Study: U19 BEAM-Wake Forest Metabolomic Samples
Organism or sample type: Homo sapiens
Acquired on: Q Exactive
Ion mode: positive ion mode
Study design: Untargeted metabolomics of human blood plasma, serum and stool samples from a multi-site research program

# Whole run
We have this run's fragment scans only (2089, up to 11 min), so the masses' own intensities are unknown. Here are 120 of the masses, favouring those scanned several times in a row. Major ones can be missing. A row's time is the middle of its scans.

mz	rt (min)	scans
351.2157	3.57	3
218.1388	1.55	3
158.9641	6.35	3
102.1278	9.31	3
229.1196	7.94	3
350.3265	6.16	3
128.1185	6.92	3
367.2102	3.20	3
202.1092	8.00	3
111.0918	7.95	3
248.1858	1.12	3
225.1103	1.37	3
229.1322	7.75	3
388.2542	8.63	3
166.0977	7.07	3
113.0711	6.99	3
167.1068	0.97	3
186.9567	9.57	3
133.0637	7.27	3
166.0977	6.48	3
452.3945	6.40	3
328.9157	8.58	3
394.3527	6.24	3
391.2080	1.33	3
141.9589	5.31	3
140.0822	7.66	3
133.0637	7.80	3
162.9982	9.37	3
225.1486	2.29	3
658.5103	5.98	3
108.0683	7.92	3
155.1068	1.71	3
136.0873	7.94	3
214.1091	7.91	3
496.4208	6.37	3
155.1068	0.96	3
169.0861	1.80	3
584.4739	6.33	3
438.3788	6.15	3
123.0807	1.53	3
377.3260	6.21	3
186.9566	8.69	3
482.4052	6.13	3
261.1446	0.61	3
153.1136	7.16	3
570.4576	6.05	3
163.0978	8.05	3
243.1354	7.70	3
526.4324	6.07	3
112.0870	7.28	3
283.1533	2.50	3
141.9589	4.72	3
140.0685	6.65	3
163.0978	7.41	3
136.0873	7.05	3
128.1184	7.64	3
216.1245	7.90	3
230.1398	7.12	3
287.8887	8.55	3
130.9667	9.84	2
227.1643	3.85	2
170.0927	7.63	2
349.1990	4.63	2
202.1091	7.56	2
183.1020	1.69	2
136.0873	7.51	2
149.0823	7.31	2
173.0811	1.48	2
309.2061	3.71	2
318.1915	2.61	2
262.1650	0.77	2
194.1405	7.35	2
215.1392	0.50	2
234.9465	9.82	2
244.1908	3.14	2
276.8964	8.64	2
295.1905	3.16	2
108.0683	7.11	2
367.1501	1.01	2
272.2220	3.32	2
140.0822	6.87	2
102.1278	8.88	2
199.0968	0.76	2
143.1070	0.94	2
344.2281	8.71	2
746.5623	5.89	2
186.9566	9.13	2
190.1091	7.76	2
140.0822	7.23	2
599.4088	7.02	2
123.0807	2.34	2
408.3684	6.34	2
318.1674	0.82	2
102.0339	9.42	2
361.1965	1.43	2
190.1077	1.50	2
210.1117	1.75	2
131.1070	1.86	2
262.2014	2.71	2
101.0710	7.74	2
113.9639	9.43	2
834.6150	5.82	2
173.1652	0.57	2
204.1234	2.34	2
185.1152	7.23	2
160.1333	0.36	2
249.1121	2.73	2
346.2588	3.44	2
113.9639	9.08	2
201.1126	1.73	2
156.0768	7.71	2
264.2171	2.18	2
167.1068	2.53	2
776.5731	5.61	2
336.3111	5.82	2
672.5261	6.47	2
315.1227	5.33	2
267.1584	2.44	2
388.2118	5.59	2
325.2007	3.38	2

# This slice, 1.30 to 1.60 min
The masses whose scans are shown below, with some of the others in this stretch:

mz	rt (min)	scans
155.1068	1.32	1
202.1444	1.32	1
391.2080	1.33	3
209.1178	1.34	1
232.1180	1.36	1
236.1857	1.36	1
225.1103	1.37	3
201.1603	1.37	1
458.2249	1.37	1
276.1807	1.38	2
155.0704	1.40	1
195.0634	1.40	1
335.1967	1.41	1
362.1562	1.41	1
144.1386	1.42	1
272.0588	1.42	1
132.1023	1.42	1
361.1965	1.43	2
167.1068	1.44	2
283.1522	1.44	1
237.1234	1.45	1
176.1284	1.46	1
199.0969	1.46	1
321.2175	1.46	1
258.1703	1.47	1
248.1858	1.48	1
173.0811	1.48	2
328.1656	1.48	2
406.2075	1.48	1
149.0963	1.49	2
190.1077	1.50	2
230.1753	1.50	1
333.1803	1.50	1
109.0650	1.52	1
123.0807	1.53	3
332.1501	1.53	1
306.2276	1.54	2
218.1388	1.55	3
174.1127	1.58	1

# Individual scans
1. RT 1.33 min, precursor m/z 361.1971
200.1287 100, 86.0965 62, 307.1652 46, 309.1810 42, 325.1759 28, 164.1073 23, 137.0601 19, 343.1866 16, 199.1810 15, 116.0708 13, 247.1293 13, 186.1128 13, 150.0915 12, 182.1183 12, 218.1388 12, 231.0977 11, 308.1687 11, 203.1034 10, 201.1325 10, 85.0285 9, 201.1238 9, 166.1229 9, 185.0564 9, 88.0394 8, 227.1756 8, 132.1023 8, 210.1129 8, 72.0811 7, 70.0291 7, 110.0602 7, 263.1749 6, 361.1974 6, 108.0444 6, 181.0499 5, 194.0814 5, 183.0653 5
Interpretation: Ion C16H29N2O7+, likely [M+H]+ of C16H28N2O7; structure open.
Assigned peaks:
m/z 70.0291 C3H4NO+
m/z 72.0811 C4H10N+
m/z 85.0285 C4H5O2+
m/z 86.0965 C5H12N+
m/z 88.0394 C3H6NO2+
m/z 108.0444 C6H6NO+
m/z 110.0602 C6H8NO+
m/z 116.0708 C5H10NO2+
m/z 132.1023 C6H14NO2+
m/z 137.0601 C8H9O2+
m/z 150.0915 C9H12NO+
m/z 164.1073 C10H14NO+
m/z 166.1229 C10H16NO+
m/z 181.0499 C9H9O4+
m/z 182.1183 C10H16NO2+
m/z 183.0653 C9H11O4+
m/z 185.0564 C7H9N2O4+
m/z 186.1128 C9H16NO3+
m/z 194.0814 C10H12NO3+
m/z 199.1810 C11H23N2O+
m/z 200.1287 C10H18NO3+
m/z 201.1238 C9H17N2O3+
m/z 203.1034 C8H15N2O4+
m/z 210.1129 C11H16NO3+
m/z 218.1388 C10H20NO4+
m/z 227.1756 C12H23N2O2+
m/z 231.0977 C9H15N2O5+
m/z 247.1293 C10H19N2O5+
m/z 263.1749 C15H23N2O2+
m/z 307.1652 C16H23N2O4+
m/z 325.1759 C16H25N2O5+
m/z 343.1866 C16H27N2O6+
m/z 361.1974 C16H29N2O7+ precursor

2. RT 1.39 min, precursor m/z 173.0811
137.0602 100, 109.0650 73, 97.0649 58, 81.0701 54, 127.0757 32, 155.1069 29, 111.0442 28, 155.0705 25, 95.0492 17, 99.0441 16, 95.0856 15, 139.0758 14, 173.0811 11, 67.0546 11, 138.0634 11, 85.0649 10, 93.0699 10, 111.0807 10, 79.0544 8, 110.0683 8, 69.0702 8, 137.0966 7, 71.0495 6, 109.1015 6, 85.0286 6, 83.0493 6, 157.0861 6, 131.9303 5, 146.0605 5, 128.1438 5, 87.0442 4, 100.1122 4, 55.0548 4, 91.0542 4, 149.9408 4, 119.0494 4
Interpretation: Composition C8H13O4+; not identified further.
Assigned peaks:
m/z 55.0548 C4H7+
m/z 67.0546 C5H7+
m/z 69.0702 C5H9+
m/z 71.0495 C4H7O+
m/z 79.0544 C6H7+
m/z 81.0701 C6H9+
m/z 83.0493 C5H7O+
m/z 85.0286 C4H5O2+
m/z 85.0649 C5H9O+
m/z 87.0442 C4H7O2+
m/z 93.0699 C7H9+
m/z 95.0492 C6H7O+
m/z 95.0856 C7H11+
m/z 97.0649 C6H9O+
m/z 99.0441 C5H7O2+
m/z 109.0650 C7H9O+
m/z 111.0442 C6H7O2+
m/z 111.0807 C7H11O+
m/z 127.0757 C7H11O2+
m/z 137.0602 C8H9O2+
m/z 155.0705 C8H11O3+
m/z 173.0811 C8H13O4+ precursor

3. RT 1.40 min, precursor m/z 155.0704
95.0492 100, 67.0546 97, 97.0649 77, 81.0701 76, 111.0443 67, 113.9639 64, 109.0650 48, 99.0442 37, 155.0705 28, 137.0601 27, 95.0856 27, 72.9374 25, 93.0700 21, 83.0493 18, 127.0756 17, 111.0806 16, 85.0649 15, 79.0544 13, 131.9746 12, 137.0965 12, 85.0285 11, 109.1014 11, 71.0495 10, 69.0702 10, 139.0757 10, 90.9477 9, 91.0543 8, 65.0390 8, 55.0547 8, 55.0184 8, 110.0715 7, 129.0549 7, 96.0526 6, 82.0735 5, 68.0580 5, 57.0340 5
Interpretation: Composition C8H11O3+; not identified further.
Assigned peaks:
m/z 55.0184 C3H3O+
m/z 55.0547 C4H7+
m/z 57.0340 C3H5O+
m/z 65.0390 C5H5+
m/z 67.0546 C5H7+
m/z 69.0702 C5H9+
m/z 71.0495 C4H7O+
m/z 79.0544 C6H7+
m/z 81.0701 C6H9+
m/z 83.0493 C5H7O+
m/z 85.0285 C4H5O2+
m/z 85.0649 C5H9O+
m/z 91.0543 C7H7+
m/z 93.0700 C7H9+
m/z 95.0492 C6H7O+
m/z 97.0649 C6H9O+
m/z 99.0442 C5H7O2+
m/z 109.0650 C7H9O+
m/z 111.0443 C6H7O2+
m/z 111.0806 C7H11O+
m/z 127.0756 C7H11O2+
m/z 129.0549 C6H9O3+
m/z 137.0601 C8H9O2+
m/z 155.0705 C8H11O3+ precursor

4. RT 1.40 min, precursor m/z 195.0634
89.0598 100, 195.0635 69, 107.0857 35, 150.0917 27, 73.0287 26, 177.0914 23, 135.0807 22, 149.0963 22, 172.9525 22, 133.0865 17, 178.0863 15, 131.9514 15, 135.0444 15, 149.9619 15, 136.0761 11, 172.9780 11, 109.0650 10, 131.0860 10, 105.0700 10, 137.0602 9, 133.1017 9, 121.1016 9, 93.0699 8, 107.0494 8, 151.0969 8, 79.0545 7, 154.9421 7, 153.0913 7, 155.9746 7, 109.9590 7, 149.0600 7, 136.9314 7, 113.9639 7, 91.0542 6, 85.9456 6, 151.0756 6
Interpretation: Best ion formula, uncertain: C8H12NaO4+. Another ion of the same compound would help confirm this.

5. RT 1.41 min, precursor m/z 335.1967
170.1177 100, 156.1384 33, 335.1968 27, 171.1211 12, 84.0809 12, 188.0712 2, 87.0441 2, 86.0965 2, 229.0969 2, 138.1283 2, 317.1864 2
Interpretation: Ion C18H27N2O4+, likely [M+H]+ of C18H26N2O4; structure open.
Assigned peaks:
m/z 84.0809 C5H10N+
m/z 156.1384 C9H18NO+
m/z 170.1177 C9H16NO2+
m/z 335.1968 C18H27N2O4+ precursor

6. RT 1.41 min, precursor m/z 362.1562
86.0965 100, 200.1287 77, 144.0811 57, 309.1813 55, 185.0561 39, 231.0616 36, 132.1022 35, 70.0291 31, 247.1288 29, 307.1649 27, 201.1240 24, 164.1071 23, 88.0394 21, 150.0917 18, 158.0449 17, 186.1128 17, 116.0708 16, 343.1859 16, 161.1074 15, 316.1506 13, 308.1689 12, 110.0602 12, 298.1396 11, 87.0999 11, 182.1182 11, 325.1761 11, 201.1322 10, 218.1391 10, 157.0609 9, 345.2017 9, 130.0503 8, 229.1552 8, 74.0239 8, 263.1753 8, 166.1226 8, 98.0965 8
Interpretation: Ion C14H24N3O8+, likely [M+H]+ of C14H23N3O8; structure open.
Assigned peaks:
m/z 70.0291 C3H4NO+
m/z 74.0239 C2H4NO2+
m/z 86.0965 C5H12N+
m/z 88.0394 C3H6NO2+
m/z 98.0965 C6H12N+
m/z 110.0602 C6H8NO+
m/z 116.0708 C5H10NO2+
m/z 130.0503 C5H8NO3+
m/z 132.1022 C6H14NO2+
m/z 144.0811 C10H10N+
m/z 150.0917 C9H12NO+
m/z 157.0609 C6H9N2O3+
m/z 158.0449 C6H8NO4+
m/z 161.1074 C10H13N2+
m/z 164.1071 C10H14NO+
m/z 166.1226 C10H16NO+
m/z 182.1182 C10H16NO2+
m/z 185.0561 C7H9N2O4+
m/z 186.1128 C9H16NO3+
m/z 200.1287 C10H18NO3+
m/z 201.1240 C9H17N2O3+
m/z 218.1391 C10H20NO4+
m/z 229.1552 C11H21N2O3+
m/z 231.0616 C8H11N2O6+
m/z 247.1288 C10H19N2O5+
m/z 298.1396 C13H20N3O5+
m/z 316.1506 C13H22N3O6+
Chance of each structure for C14H23N3O8 [M+H]+:
Asp-Asp-Ile, CCC(C)C(NC(=O)C(CC(=O)O)NC(=O)C(N)CC(=O)O)C(=O)O: 11%
Asp-Asp-Leu, CC(C)CC(NC(=O)C(CC(=O)O)NC(=O)C(N)CC(=O)O)C(=O)O: 10%
none of these: 79%

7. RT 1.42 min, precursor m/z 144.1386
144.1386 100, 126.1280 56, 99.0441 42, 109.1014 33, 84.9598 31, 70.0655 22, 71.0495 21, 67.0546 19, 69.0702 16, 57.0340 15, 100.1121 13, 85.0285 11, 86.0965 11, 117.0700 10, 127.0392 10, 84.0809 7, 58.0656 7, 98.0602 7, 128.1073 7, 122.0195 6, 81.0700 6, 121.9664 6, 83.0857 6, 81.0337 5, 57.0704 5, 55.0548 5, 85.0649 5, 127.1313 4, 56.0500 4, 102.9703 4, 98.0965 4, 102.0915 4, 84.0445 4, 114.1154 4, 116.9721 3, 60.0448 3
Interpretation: Ion C8H18NO+, likely [M+H]+ of C8H17NO; structure open.
Assigned peaks:
m/z 55.0548 C4H7+
m/z 56.0500 C3H6N+
m/z 57.0340 C3H5O+
m/z 57.0704 C4H9+
m/z 58.0656 C3H8N+
m/z 60.0448 C2H6NO+
m/z 67.0546 C5H7+
m/z 69.0702 C5H9+
m/z 70.0655 C4H8N+
m/z 71.0495 C4H7O+
m/z 81.0700 C6H9+
m/z 83.0857 C6H11+
m/z 84.0809 C5H10N+
m/z 85.0649 C5H9O+
m/z 86.0965 C5H12N+
m/z 98.0965 C6H12N+
m/z 100.1121 C6H14N+
m/z 102.0915 C5H12NO+
m/z 109.1014 C8H13+
m/z 126.1280 C8H16N+
m/z 128.1073 C7H14NO+
m/z 144.1386 C8H18NO+ precursor

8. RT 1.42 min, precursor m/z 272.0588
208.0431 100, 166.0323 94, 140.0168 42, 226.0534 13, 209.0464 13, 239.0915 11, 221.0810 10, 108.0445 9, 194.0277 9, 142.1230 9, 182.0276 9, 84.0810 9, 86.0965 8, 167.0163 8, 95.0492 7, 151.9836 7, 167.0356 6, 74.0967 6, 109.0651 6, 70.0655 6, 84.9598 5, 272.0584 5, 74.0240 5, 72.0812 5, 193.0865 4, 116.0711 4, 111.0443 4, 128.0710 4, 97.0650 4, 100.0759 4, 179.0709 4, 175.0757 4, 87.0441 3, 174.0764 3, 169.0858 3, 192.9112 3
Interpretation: Ion C11H14NO5S+, likely [M+H]+ of C11H13NO5S; structure open.
Assigned peaks:
m/z 70.0655 C4H8N+
m/z 72.0812 C4H10N+
m/z 74.0240 C2H4NO2+
m/z 84.0810 C5H10N+
m/z 95.0492 C6H7O+
m/z 108.0445 C6H6NO+
m/z 109.0651 C7H9O+
m/z 111.0443 C6H7O2+
m/z 116.0711 C5H10NO2+
m/z 128.0710 C6H10NO2+
m/z 140.0168 C6H6NOS+
m/z 166.0323 C8H8NOS+
m/z 167.0163 C8H7O2S+
m/z 182.0276 C8H8NO2S+
m/z 193.0865 C11H13O3+
m/z 194.0277 C9H8NO2S+
m/z 208.0431 C10H10NO2S+
m/z 226.0534 C10H12NO3S+
m/z 272.0584 C11H14NO5S+ precursor
Chance of each structure for C11H13NO5S [M+H]+:
CC(=O)Nc1ccc(O)c(SCC(O)C(=O)O)c1 (in silico): 22%
none of these: 78%

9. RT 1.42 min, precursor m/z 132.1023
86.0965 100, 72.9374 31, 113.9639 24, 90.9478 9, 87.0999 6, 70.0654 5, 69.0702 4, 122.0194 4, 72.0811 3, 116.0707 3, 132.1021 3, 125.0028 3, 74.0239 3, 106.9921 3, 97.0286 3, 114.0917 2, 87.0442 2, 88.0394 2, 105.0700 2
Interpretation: Ion C6H14NO2+, likely [M+H]+ of C6H13NO2; structure open. Class: Carboxylic acids and derivatives.
Assigned peaks:
m/z 69.0702 C5H9+
m/z 70.0654 C4H8N+
m/z 86.0965 C5H12N+
m/z 132.1021 C6H14NO2+ precursor
Chance of each structure for C6H13NO2 [M+H]+:
Leucine, CC(C)CC(N)C(=O)O: 22%
Isoleucine, CCC(C)C(N)C(=O)O: 12%
Norleucine, CCCCC(N)C(=O)O: 5%
none of these: 61%

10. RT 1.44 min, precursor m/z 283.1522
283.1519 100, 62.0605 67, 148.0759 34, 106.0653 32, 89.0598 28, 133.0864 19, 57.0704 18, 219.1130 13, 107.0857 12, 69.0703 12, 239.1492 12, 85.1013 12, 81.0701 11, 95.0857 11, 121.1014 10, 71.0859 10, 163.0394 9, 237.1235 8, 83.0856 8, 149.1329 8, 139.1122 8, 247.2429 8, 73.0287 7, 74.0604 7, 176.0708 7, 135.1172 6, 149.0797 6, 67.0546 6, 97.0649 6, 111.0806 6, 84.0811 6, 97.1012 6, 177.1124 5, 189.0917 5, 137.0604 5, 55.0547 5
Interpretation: By mass alone: 139.1122 C9H15O+, 133.0864 C6H13O3+, 121.1014 C9H13+, 111.0806 C7H11O+, 107.0857 C8H11+, 106.0653 C7H8N+, 97.1012 C7H13+, 97.0649 C6H9O+, 95.0857 C7H11+, 89.0598 C4H9O2+, 85.1013 C6H13+, 84.0811 C5H10N+, 83.0856 C6H11+, 81.0701 C6H9+, 74.0604 C3H8NO+, 73.0287 C3H5O2+, 71.0859 C5H11+, 69.0703 C5H9+, 67.0546 C5H7+, 62.0605 C2H8NO+, 57.0704 C4H9+, 55.0547 C4H7+. Often a marker: 133.0864 (polyethylene glycol unit), 89.0598 (polyethylene glycol unit); isomers are possible.

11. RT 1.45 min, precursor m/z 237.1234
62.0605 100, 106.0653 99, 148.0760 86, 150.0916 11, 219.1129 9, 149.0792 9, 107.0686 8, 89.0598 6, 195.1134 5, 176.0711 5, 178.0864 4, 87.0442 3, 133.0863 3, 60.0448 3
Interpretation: Ion C12H17N2O3+, likely [M+H]+ of C12H16N2O3; structure open. Class: Carboxylic acids and derivatives.
Assigned peaks:
m/z 62.0605 C2H8NO+
m/z 106.0653 C7H8N+
m/z 148.0760 C9H10NO+
m/z 150.0916 C9H12NO+
m/z 176.0711 C10H10NO2+
m/z 178.0864 C10H12NO2+
m/z 195.1134 C10H15N2O2+
m/z 219.1129 C12H15N2O2+

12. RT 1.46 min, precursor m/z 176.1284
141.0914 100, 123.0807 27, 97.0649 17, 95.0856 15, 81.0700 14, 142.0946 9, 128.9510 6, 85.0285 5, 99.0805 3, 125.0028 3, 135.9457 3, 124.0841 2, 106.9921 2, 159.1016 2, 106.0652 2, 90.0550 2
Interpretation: Ion C8H18NO3+, likely [M+NH4]+ of C8H14O3; structure open.
Assigned peaks:
m/z 81.0700 C6H9+
m/z 85.0285 C4H5O2+
m/z 95.0856 C7H11+
m/z 97.0649 C6H9O+
m/z 123.0807 C8H11O+
m/z 141.0914 C8H13O2+
Chance of each structure for C8H14O3 [M+NH4]+:
5-ethyl-5-[(1R)-1-hydroxyethyl]oxolan-2-one, CCC1(C(C)O)CCC(=O)O1: 5%
4-ethyl-5-oxohexanoic acid, CCC(CCC(=O)O)C(C)=O: 5%
6-(1-hydroxyethyl)-5-methyloxan-2-one, CC(O)C1OC(=O)CCC1C: 4%
none of these: 86%

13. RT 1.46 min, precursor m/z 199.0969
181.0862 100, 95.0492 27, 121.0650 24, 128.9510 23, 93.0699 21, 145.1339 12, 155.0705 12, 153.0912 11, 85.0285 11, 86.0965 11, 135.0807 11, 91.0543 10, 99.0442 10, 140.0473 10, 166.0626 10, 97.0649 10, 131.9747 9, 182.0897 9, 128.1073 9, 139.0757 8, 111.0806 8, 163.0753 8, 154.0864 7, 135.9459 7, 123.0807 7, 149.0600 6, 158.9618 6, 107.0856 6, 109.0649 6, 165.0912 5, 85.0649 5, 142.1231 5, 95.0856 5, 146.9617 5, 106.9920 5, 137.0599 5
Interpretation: Formula only (level 4): ion C10H15O4+; adduct uncertain.
Assigned peaks:
m/z 85.0285 C4H5O2+
m/z 85.0649 C5H9O+
m/z 91.0543 C7H7+
m/z 93.0699 C7H9+
m/z 95.0492 C6H7O+
m/z 95.0856 C7H11+
m/z 97.0649 C6H9O+
m/z 99.0442 C5H7O2+
m/z 107.0856 C8H11+
m/z 109.0649 C7H9O+
m/z 111.0806 C7H11O+
m/z 121.0650 C8H9O+
m/z 123.0807 C8H11O+
m/z 135.0807 C9H11O+
m/z 137.0599 C8H9O2+
m/z 139.0757 C8H11O2+
m/z 149.0600 C9H9O2+
m/z 153.0912 C9H13O2+
m/z 155.0705 C8H11O3+
m/z 163.0753 C10H11O2+
m/z 181.0862 C10H13O3+

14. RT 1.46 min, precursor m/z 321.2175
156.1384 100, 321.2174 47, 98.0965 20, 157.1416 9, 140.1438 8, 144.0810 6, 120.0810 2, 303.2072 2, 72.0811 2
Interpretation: Ion C18H29N2O3+, likely [M+H]+ of C18H28N2O3; structure open.
Assigned peaks:
m/z 98.0965 C6H12N+
m/z 140.1438 C9H18N+
m/z 144.0810 C10H10N+
m/z 156.1384 C9H18NO+
m/z 321.2174 C18H29N2O3+ precursor

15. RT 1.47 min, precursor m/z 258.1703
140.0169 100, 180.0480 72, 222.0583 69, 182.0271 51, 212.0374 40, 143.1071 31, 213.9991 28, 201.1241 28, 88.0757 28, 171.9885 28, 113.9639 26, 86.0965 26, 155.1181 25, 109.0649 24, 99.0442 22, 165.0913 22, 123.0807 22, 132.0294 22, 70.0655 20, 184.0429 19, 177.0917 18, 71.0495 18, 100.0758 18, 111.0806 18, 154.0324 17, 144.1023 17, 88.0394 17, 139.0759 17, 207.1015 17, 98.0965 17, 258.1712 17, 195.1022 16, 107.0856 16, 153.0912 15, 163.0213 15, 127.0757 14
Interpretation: Composition C13H24NO4+; not identified further. A better scan would help confirm this. Some main peaks are unassigned, so the spectrum may be mixed.

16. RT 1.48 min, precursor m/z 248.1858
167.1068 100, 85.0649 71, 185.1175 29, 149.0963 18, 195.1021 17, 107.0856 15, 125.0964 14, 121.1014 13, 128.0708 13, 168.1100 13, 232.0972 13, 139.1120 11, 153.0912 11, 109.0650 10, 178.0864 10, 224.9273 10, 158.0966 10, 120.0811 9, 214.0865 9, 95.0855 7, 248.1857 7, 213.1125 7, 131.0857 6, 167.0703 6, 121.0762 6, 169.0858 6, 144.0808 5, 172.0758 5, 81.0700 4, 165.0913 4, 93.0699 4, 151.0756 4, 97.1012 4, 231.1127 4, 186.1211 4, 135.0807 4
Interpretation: Ion C12H26NO4+, likely [M+NH4]+ of C12H22O4; structure open.
Assigned peaks:
m/z 81.0700 C6H9+
m/z 85.0649 C5H9O+
m/z 93.0699 C7H9+
m/z 95.0855 C7H11+
m/z 107.0856 C8H11+
m/z 109.0650 C7H9O+
m/z 121.1014 C9H13+
m/z 125.0964 C8H13O+
m/z 131.0857 C10H11+
m/z 139.1120 C9H15O+
m/z 149.0963 C10H13O+
m/z 153.0912 C9H13O2+
m/z 167.1068 C10H15O2+
m/z 185.1175 C10H17O3+
m/z 248.1857 C12H26NO4+ precursor

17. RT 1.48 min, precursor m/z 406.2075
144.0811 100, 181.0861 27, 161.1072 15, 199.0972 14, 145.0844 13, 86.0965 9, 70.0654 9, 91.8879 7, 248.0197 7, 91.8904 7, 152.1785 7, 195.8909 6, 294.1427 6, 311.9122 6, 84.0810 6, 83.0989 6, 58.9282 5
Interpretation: By mass alone: 161.1072 C10H13N2+, 144.0811 C10H10N+, 86.0965 C5H12N+, 84.0810 C5H10N+, 70.0654 C4H8N+.

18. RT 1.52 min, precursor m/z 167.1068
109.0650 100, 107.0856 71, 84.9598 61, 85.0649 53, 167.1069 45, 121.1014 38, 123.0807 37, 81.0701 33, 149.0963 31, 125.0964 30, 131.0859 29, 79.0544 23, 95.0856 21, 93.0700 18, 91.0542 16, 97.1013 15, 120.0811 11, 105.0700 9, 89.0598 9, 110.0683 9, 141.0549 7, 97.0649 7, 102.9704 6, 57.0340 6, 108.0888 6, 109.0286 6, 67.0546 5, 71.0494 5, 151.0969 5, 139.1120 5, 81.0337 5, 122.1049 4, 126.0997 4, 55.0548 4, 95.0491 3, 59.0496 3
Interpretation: Losses from the precursor: H2O to 149.0963, C2H2O to 125.0964, CH2O2 to 121.1014, C2H4O2 to 107.0856. By mass alone: 149.0963 C10H13O+, 125.0964 C8H13O+, 123.0807 C8H11O+, 121.1014 C9H13+, 120.0811 C8H10N+, 109.0650 C7H9O+, 109.0286 C6H5O2+, 107.0856 C8H11+, 105.0700 C8H9+, 97.1013 C7H13+, 97.0649 C6H9O+, 95.0856 C7H11+, 93.0700 C7H9+, 91.0542 C7H7+, 89.0598 C4H9O2+, 85.0649 C5H9O+, 81.0701 C6H9+, 79.0544 C6H7+, 71.0494 C4H7O+, 67.0546 C5H7+, 57.0340 C3H5O+. Often a marker: 91.0542 (benzyl or tropylium); isomers are possible.

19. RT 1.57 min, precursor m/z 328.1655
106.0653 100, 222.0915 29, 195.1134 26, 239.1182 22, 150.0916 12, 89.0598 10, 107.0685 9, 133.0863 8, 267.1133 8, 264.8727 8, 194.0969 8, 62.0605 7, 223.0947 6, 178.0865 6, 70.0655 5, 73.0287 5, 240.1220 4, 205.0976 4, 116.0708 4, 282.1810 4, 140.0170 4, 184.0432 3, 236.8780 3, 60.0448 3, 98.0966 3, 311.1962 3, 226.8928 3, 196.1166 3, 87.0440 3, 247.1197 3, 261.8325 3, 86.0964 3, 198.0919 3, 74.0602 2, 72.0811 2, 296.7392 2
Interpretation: Ranked ion formulas (unconfirmed): C18H22N3O3+, score 0.84. Top candidate: [M+H]+ of C18H21N3O3. Assuming C18H22N3O3+: fragments: 267.1133 C16H15N2O2+, 239.1182 C15H15N2O+, 222.0915 C15H12NO+, 205.0976 C11H13N2O2+, 195.1134 C10H15N2O2+, 194.0969 C14H12N+, 178.0865 C10H12NO2+, 150.0916 C9H12NO+, 116.0708 C5H10NO2+, 106.0653 C7H8N+, 73.0287 C3H5O2+, 70.0655 C4H8N+, 62.0605 C2H8NO+.

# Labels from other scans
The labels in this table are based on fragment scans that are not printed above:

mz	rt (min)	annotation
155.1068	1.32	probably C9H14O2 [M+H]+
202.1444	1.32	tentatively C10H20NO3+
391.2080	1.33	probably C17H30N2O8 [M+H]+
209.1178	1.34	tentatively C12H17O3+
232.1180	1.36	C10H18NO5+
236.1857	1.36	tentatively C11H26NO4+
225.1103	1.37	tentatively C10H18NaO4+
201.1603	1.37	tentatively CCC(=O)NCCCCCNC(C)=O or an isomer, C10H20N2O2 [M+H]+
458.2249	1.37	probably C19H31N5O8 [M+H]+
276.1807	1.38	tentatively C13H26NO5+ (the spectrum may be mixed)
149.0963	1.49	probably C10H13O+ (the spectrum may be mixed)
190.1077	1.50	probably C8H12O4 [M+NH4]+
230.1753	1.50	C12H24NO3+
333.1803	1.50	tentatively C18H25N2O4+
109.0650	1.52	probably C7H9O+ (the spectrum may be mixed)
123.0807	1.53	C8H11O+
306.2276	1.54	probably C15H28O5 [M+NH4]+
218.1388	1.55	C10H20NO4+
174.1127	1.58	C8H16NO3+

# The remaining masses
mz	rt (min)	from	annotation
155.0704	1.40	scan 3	C8H11O3+
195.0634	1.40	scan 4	tentatively C8H12NaO4+
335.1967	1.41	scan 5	probably C18H26N2O4 [M+H]+
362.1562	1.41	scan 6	probably C14H23N3O8 [M+H]+
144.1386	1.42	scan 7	probably C8H17NO [M+H]+
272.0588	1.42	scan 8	probably C11H13NO5S [M+H]+
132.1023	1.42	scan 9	probably C6H13NO2 [M+H]+
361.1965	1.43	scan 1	probably C16H28N2O7 [M+H]+
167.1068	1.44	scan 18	unlabelled
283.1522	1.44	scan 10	unlabelled
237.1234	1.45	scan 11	probably C12H16N2O3 [M+H]+
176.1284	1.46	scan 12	probably C8H14O3 [M+NH4]+
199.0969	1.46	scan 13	C10H15O4+
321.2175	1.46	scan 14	probably C18H28N2O3 [M+H]+
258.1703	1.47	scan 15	probably C13H24NO4+ (the spectrum may be mixed)
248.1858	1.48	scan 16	probably C12H22O4 [M+NH4]+
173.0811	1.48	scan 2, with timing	probably [M+H]+ of the molecule that gives 190.1077 (C8H12O4)
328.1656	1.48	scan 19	unlabelled
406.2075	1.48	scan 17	unlabelled
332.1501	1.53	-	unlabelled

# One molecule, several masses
- At 1.50 min, 2 masses probably come from one molecule, C8H12O4: 190.1077 [M+NH4]+ and 173.0811 [M+H]+.